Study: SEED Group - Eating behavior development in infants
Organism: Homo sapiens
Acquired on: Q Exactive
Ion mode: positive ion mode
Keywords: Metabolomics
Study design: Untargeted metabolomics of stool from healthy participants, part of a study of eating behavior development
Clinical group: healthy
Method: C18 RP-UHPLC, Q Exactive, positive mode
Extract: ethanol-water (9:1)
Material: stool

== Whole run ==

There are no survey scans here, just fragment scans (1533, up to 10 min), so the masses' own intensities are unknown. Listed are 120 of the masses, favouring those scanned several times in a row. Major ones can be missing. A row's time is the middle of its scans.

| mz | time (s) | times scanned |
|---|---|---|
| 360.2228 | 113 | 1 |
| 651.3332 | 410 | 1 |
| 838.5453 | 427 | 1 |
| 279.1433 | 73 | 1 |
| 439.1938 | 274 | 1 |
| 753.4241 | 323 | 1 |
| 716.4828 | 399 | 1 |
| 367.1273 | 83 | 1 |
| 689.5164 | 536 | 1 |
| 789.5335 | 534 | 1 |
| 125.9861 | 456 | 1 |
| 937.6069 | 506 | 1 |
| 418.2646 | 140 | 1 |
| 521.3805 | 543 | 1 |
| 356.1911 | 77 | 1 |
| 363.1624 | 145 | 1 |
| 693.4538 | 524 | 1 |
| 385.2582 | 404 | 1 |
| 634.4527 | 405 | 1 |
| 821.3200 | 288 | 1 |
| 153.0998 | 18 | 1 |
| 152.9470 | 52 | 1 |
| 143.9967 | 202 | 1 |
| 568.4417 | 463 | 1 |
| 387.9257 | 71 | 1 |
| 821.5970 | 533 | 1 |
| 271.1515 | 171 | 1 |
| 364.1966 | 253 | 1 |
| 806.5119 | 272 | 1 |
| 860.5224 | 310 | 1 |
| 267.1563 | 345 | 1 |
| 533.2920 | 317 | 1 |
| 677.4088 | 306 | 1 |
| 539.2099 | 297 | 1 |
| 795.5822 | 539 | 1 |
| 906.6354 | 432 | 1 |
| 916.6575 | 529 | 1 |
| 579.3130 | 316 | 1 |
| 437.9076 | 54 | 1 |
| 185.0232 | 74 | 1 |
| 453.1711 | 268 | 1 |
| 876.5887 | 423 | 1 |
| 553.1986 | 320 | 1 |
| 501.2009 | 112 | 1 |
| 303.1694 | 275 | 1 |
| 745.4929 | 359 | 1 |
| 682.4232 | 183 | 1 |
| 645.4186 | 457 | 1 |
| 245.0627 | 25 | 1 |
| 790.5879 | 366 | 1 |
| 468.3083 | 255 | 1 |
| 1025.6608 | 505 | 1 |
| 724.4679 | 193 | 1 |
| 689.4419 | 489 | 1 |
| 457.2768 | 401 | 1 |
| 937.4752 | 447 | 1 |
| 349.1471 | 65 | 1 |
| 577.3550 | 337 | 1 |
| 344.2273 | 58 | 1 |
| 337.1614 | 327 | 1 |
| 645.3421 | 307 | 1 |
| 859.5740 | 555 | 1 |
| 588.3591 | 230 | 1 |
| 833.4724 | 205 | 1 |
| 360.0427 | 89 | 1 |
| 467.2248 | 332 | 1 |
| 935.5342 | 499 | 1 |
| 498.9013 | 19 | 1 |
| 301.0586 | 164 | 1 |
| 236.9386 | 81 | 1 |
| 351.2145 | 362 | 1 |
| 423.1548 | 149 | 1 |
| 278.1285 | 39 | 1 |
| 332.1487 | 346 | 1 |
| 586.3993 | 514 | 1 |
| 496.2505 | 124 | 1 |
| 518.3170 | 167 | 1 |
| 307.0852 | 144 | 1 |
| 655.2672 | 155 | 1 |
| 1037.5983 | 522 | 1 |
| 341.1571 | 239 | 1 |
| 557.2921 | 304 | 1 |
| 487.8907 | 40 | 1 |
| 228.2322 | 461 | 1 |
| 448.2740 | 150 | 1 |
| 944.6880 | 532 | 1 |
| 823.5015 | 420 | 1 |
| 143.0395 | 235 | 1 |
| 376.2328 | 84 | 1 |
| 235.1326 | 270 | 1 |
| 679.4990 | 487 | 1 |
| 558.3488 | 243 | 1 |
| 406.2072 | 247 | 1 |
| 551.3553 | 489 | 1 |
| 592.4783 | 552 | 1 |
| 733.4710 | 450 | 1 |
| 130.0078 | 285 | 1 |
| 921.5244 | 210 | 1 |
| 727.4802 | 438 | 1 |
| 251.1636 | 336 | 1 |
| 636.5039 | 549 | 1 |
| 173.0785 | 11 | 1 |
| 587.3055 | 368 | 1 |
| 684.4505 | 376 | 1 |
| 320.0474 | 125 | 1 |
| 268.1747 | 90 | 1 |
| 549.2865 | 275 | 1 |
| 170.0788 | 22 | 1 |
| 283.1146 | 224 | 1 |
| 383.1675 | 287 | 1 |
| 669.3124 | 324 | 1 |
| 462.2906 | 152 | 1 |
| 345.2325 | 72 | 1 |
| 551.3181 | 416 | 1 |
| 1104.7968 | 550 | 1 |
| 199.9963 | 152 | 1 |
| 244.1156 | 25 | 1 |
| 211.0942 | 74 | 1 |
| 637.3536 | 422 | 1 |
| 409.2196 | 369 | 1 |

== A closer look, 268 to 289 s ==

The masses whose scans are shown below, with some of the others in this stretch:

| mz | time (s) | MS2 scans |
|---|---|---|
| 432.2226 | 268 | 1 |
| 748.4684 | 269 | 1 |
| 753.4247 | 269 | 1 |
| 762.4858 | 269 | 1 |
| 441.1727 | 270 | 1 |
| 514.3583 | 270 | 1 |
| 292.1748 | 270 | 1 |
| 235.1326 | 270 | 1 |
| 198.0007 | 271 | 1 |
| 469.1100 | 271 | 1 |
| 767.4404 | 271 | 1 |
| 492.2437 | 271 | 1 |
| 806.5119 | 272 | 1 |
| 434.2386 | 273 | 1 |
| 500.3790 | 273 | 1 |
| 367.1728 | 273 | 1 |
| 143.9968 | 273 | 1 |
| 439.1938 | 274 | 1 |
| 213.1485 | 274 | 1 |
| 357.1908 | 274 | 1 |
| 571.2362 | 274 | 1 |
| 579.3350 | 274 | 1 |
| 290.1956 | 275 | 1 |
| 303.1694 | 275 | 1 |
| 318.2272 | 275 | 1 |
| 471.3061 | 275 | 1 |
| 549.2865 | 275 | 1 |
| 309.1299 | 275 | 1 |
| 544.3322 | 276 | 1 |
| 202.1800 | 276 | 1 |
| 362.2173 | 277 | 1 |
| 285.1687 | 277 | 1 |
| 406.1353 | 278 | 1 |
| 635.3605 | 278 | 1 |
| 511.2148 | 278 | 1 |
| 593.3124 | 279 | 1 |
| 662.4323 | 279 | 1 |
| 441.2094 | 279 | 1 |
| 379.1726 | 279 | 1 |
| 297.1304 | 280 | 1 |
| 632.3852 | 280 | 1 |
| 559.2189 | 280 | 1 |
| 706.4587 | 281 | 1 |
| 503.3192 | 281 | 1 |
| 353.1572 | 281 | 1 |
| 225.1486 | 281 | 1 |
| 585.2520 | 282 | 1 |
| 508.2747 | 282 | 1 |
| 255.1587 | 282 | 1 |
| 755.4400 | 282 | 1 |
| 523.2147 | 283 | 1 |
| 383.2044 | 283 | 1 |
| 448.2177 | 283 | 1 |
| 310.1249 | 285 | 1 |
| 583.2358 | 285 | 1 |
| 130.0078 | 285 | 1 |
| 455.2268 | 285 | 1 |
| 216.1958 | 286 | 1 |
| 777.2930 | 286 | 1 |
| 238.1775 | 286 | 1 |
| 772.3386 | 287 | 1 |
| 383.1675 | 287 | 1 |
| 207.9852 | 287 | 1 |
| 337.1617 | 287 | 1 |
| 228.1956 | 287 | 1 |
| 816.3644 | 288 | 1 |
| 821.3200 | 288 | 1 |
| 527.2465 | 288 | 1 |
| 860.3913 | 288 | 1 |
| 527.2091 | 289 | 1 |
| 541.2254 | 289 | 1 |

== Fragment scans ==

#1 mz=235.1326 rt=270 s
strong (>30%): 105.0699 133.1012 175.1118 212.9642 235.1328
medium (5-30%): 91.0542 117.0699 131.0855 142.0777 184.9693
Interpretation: Precursor loses C2H4O2 to 175.1118. Ion formula C14H19O3+; adduct and structure open. Confidence 0.99.

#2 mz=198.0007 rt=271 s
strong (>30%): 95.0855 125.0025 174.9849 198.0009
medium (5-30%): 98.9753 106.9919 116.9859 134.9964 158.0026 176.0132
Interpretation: Likely calcium adduct ion: CaC5H8N3OS+. Confidence 0.56.

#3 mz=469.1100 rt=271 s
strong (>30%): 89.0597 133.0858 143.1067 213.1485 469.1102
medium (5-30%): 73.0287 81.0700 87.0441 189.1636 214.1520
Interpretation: By mass alone: 143.1067 C8H15O2+, 89.0597 C4H9O2+, 87.0441 C4H7O2+, 81.0700 C6H9+, 73.0287 C3H5O2+. Commonly read as 89.0597 (polyethylene glycol unit), though other structures fit. Ranked ion formulas (unconfirmed): C22H22NaO10+ 0.51. If right, neutral C22H22O10, [M+Na]+.

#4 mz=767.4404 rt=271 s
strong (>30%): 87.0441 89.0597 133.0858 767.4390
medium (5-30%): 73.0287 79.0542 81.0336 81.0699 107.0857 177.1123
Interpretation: By mass alone: 89.0597 C4H9O2+, 87.0441 C4H7O2+, 81.0336 C5H5O+, 79.0542 C6H7+, 73.0287 C3H5O2+. Commonly read as 89.0597 (polyethylene glycol unit), though other structures fit.

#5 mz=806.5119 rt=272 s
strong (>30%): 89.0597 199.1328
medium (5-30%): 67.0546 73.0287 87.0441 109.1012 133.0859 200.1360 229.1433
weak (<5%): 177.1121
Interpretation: By mass alone: 109.1012 C8H13+, 89.0597 C4H9O2+, 87.0441 C4H7O2+, 73.0287 C3H5O2+, 67.0546 C5H7+. Commonly read as 89.0597 (polyethylene glycol unit), though other structures fit.

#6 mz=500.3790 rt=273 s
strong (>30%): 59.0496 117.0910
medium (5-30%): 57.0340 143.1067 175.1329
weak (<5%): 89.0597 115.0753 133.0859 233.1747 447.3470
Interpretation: [M+NH4]+ of C24H50O9, probably PPG (8), CC(O)COC(C)COC(C)COC(C)COC(C)COC(C)COC(C)COC(C)CO. Confidence 0.72. Class: Organooxygen compounds.
Chance of each structure for C24H50O9 [M+NH4]+: PPG (8), CC(O)COC(C)COC(C)COC(C)COC(C)COC(C)COC(C)COC(C)CO: 0.72; CC(O)COC(C)COC(C)COC(C)COCC(C)OCC(C)OCC(C)OCC(C)O: 0.06; something else: 0.22

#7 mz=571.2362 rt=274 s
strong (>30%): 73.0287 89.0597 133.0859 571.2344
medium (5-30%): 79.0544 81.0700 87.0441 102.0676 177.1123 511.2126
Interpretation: By mass alone: 89.0597 C4H9O2+, 87.0441 C4H7O2+, 81.0700 C6H9+, 79.0544 C6H7+, 73.0287 C3H5O2+. Commonly read as 89.0597 (polyethylene glycol unit), though other structures fit.

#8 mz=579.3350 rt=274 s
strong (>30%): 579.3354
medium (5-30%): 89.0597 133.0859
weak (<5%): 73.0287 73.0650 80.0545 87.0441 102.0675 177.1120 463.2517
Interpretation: [M+Na]+ of C26H52O12, probably CCCCCC(=O)OCCOCCOCCOCCOCCOCCOCCOCCOCCOCCO. Confidence 0.70. Class: Fatty Acyls. This ion alone may not settle the call.

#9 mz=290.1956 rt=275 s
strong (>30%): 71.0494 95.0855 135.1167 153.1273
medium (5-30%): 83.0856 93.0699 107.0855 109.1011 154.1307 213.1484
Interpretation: Likely formula C14H24O5 ([M+NH4]+, ion C14H28NO5+). Confidence 0.83.

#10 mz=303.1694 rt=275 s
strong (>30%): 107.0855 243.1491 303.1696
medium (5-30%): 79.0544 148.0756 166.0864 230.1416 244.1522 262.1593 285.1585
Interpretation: Precursor loses C2H4O2 to 243.1491. Likely formula C17H22N2O3 ([M+H]+, ion C17H23N2O3+). This scan alone may not settle the call. Confidence 0.75.
Chance of each structure for C17H22N2O3 [M+H]+: CCC1=C(C)C(=O)NC1=Cc1[nH]c(C)c(CCC(=O)O)c1C: 0.26; something else: 0.74

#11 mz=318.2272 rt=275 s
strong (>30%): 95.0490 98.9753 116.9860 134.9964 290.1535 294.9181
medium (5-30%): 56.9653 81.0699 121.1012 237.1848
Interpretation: Ion formula C16H32NO5+; adduct and structure open. This scan alone may not settle the call. Much of the strong signal is not assigned to this ion.

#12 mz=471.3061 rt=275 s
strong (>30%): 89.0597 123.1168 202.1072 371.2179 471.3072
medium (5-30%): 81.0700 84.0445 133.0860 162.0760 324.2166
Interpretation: Best ion formula, uncertain: C24H43N2O7+. This scan alone may not settle the call. Confidence 0.76.

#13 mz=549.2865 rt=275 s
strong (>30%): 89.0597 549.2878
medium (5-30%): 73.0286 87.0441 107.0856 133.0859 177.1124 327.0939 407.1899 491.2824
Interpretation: Best ion formula, uncertain: C24H46NaO12+. This ion alone may not settle the call. Confidence 0.68.

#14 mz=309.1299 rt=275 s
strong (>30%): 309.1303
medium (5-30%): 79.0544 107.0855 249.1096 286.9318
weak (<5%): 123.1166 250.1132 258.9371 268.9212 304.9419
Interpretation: Precursor loses C2H4O2 to 249.1096. Likely formula C14H22O6 ([M+Na]+, ion C14H22NaO6+). Confidence 0.76.

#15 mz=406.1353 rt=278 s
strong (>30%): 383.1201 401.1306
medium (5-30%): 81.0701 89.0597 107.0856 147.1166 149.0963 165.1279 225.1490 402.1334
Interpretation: By mass alone: 149.0963 C10H13O+, 147.1166 C11H15+, 107.0856 C8H11+, 89.0597 C4H9O2+, 81.0701 C6H9+.

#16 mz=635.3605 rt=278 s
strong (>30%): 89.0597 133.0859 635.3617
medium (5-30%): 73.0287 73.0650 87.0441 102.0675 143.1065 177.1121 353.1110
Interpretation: Likely formula C29H56O13 ([M+Na]+, ion C29H56NaO13+). This ion alone may not settle the call. Confidence 0.82.

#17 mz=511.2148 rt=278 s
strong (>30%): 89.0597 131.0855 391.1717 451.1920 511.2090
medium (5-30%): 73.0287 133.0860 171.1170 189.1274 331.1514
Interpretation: Precursor loses C6H12O6 to 331.1514. By mass alone: 171.1170 C13H15+, 131.0855 C10H11+, 89.0597 C4H9O2+, 73.0287 C3H5O2+. Commonly read as 89.0597 (polyethylene glycol unit), though other structures fit.

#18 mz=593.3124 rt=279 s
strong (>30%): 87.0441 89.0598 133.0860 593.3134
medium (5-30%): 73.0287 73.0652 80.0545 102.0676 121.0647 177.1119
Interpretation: By mass alone: 121.0647 C8H9O+, 89.0598 C4H9O2+, 87.0441 C4H7O2+, 73.0652 C4H9O+, 73.0287 C3H5O2+. Commonly read as 89.0598 (polyethylene glycol unit), though other structures fit.

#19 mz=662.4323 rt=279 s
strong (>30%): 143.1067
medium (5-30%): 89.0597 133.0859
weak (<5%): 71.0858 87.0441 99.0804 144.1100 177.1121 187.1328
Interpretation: [M+NH4]+ of C30H60O14, probably CCCCCC(=O)OCCOCCOCCOCCOCCOCCOCCOCCOCCOCCOCCOCCO. Confidence 0.74.
Chance of each structure for C30H60O14 [M+NH4]+: CCCCCC(=O)OCCOCCOCCOCCOCCOCCOCCOCCOCCOCCOCCOCCO: 0.74; something else: 0.26

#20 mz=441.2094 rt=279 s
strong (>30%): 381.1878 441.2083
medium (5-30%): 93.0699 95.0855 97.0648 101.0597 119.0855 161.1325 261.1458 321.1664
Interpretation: Precursor loses C2H4O2 to 381.1878, C6H12O6 to 261.1458. Likely formula C20H34O9 ([M+Na]+, ion C20H34NaO9+). Confidence 0.89. Class: Carboxylic acids and derivatives.

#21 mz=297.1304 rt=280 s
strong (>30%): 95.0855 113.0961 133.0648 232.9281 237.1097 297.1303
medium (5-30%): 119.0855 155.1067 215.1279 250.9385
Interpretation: Precursor loses C2H4O2 to 237.1097. Best ion formula, uncertain: C13H22NaO6+. This ion alone may not settle the call. Confidence 0.87.

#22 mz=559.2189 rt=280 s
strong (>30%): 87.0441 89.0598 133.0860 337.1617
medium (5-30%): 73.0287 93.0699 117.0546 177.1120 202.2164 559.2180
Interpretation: By mass alone: 117.0546 C5H9O3+, 93.0699 C7H9+, 89.0598 C4H9O2+, 87.0441 C4H7O2+, 73.0287 C3H5O2+. Commonly read as 89.0598 (polyethylene glycol unit), though other structures fit.

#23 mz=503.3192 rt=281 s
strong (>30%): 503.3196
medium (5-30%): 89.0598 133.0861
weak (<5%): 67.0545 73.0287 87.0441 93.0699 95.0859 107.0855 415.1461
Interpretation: By mass alone: 107.0855 C8H11+, 89.0598 C4H9O2+, 87.0441 C4H7O2+, 73.0287 C3H5O2+, 67.0545 C5H7+. Commonly read as 89.0598 (polyethylene glycol unit), though other structures fit. Ranked ion formulas (unconfirmed): C26H47O9+ 0.08.

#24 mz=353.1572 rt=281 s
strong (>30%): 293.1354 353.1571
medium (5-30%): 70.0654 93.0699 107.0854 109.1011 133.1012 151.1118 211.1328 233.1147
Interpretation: Precursor loses C2H4O2 to 293.1354. By mass alone: 151.1118 C10H15O+, 109.1011 C8H13+, 107.0854 C8H11+, 93.0699 C7H9+, 70.0654 C4H8N+.

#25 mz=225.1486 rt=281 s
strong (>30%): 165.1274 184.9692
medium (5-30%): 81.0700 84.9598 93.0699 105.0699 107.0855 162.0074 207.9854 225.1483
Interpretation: Precursor loses C2H4O2 to 165.1274. Best ion formula, uncertain: C13H21O3+. Much of the strong signal is not assigned to this ion.

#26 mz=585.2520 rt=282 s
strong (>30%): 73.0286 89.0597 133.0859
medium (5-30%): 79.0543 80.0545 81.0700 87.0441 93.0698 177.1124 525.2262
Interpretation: By mass alone: 89.0597 C4H9O2+, 87.0441 C4H7O2+, 81.0700 C6H9+, 79.0543 C6H7+, 73.0286 C3H5O2+. Commonly read as 89.0597 (polyethylene glycol unit), though other structures fit.

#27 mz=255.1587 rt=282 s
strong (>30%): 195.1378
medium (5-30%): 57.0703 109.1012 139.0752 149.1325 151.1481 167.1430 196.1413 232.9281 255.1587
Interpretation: Precursor loses C2H4O2 to 195.1378, C6H10O4 to 109.1012. Likely formula C14H22O4 ([M+H]+, ion C14H23O4+). Confidence 0.90.

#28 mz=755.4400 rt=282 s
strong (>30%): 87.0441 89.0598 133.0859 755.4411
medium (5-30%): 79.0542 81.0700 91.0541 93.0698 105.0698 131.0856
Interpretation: Likely formula C34H68O16 ([M+Na]+, ion C34H68NaO16+). This ion alone may not settle the call. Confidence 0.75.

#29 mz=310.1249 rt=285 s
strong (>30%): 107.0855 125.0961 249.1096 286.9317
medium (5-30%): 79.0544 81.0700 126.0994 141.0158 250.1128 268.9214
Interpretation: By mass alone: 125.0961 C8H13O+, 107.0855 C8H11+, 81.0700 C6H9+, 79.0544 C6H7+.

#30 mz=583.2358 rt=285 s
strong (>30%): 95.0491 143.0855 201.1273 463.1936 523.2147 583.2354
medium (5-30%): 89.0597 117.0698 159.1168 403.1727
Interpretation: Precursor loses C2H4O2 to 523.2147, C6H12O6 to 403.1727. Best ion formula, uncertain: C26H40NaO13+. Confidence 0.74.

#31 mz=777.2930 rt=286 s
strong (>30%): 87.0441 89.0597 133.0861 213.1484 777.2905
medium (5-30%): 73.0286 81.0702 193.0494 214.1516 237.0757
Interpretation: Best ion formula, uncertain: C36H50NaO17+. This ion alone may not settle the call. Confidence 0.69.

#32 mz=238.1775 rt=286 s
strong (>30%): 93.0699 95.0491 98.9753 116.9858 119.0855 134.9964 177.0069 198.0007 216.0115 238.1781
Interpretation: Ion formula C12H25NNaO2+; adduct and structure open. This ion alone may not settle the call.

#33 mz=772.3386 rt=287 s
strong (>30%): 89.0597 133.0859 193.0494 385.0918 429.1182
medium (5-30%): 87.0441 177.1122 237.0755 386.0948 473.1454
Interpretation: Best ion formula, uncertain: C36H54NO17+. Confidence 0.59.
Chance of each structure for C36H50O17 [M+NH4]+: O=C(OCCOCCOCCOCCO)c1ccc(C(=O)OCCOCCOC(=O)c2ccc(C(=O)OCCOCCOCCOCCO)cc2)cc1 (in silico): 0.10; something else: 0.90

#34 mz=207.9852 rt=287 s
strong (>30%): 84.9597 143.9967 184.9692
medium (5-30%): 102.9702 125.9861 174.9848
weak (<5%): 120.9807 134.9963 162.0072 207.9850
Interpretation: Reads as inorganic or metal-containing ion. Confidence 0.80.

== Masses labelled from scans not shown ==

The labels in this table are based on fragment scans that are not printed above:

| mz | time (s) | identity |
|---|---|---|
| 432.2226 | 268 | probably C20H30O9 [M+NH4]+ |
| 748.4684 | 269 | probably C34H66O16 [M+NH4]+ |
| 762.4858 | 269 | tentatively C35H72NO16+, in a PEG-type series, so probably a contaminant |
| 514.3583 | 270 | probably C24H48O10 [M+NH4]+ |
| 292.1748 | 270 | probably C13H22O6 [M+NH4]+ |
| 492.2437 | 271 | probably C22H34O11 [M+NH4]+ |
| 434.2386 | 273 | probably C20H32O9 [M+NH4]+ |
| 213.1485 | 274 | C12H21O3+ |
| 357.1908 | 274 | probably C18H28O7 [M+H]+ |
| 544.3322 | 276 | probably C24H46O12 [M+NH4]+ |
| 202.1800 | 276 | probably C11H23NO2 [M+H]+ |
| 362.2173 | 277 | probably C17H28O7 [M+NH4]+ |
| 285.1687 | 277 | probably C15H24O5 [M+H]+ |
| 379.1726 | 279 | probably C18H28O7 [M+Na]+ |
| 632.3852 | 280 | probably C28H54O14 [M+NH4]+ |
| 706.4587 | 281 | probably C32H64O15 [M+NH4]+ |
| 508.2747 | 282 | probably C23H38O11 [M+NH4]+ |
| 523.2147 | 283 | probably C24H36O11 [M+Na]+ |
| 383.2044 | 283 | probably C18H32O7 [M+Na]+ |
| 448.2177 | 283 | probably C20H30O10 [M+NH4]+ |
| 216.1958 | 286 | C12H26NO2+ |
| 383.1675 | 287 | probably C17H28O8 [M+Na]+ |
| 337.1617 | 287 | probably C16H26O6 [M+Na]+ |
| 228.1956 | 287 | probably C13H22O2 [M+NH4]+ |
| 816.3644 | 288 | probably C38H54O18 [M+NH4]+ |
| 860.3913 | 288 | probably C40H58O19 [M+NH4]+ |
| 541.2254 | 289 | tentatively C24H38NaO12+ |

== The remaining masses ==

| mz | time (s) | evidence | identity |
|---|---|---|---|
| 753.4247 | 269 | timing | probably [M+Na]+ of the molecule that gives 748.4684 (C34H66O16) |
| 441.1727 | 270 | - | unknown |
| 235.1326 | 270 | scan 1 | C14H19O3+ |
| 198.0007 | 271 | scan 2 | probably a calcium adduct ion |
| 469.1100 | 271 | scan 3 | unknown |
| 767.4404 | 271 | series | probably a PEG-type polymer or detergent, in a series with steps of C2H4O |
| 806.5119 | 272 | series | probably a PEG-type polymer or detergent, in a series with steps of C2H4O |
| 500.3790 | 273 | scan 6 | likely PPG (8), C24H50O9 [M+NH4]+, usually a lab contaminant |
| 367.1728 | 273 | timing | probably [M+Na]+ of the molecule that gives 362.2173 (C17H28O7) |
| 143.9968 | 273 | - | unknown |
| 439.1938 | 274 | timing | probably [M+Na]+ of the molecule that gives 434.2386 (C20H32O9) |
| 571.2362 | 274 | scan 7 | unknown |
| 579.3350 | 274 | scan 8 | likely CCCCCC(=O)OCCOCCOCCOCCOCCOCCOCCOCCOCCOCCO, C26H52O12 [M+Na]+, usually a lab contaminant |
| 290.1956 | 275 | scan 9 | probably C14H24O5 [M+NH4]+ |
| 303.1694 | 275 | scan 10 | probably C17H22N2O3 [M+H]+ |
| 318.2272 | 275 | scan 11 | probably C16H32NO5+ (the spectrum may be mixed) |
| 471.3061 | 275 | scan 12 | tentatively C24H43N2O7+ |
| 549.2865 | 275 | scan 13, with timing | probably [M+Na]+ of the molecule that gives 544.3322 (C24H46O12) |
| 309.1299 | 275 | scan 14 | probably C14H22O6 [M+Na]+ |
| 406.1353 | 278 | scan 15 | unknown |
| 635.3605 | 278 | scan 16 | probably C29H56O13 [M+Na]+, in a PEG-type series, so probably a contaminant |
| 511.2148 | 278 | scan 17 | unknown |
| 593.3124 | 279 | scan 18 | unknown |
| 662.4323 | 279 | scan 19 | likely CCCCCC(=O)OCCOCCOCCOCCOCCOCCOCCOCCOCCOCCOCCOCCO, C30H60O14 [M+NH4]+, usually a lab contaminant |
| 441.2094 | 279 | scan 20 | probably C20H34O9 [M+Na]+ |
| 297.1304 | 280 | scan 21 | tentatively C13H22NaO6+ |
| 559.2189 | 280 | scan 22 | unknown |
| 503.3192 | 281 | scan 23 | unknown |
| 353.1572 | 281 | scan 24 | unknown |
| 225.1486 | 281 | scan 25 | tentatively C13H21O3+ (the spectrum may be mixed) |
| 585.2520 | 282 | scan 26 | unknown |
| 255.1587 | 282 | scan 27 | probably C14H22O4 [M+H]+ |
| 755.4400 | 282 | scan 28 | probably C34H68O16 [M+Na]+ |
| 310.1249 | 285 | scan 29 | unknown |
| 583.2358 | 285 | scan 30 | tentatively C26H40NaO13+ |
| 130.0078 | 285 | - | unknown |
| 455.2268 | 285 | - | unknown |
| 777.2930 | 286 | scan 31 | tentatively C36H50NaO17+ |
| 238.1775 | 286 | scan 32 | probably C12H25NNaO2+ |
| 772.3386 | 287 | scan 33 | tentatively C36H54NO17+ |
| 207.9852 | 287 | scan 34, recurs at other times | probably an inorganic or metal-containing ion (perhaps background, or a peak's tail) |
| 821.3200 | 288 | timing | probably [M+Na]+ of the molecule that gives 816.3644 (C38H54O18) |
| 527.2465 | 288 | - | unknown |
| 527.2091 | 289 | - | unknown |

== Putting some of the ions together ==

- At 269 s, 2 masses probably come from one molecule, C34H66O16: 748.4684 [M+NH4]+ and 753.4247 [M+Na]+.
- At 273 s, 2 masses probably come from one molecule, C20H32O9: 434.2386 [M+NH4]+ and 439.1938 [M+Na]+.
- At 276 s, 2 masses probably come from one molecule, C24H46O12: 544.3322 [M+NH4]+ and 549.2865 [M+Na]+.
- At 277 s, 2 masses probably come from one molecule, C17H28O7: 362.2173 [M+NH4]+ and 367.1728 [M+Na]+.
- At 288 s, 2 masses probably come from one molecule, C38H54O18: 816.3644 [M+NH4]+ and 821.3200 [M+Na]+.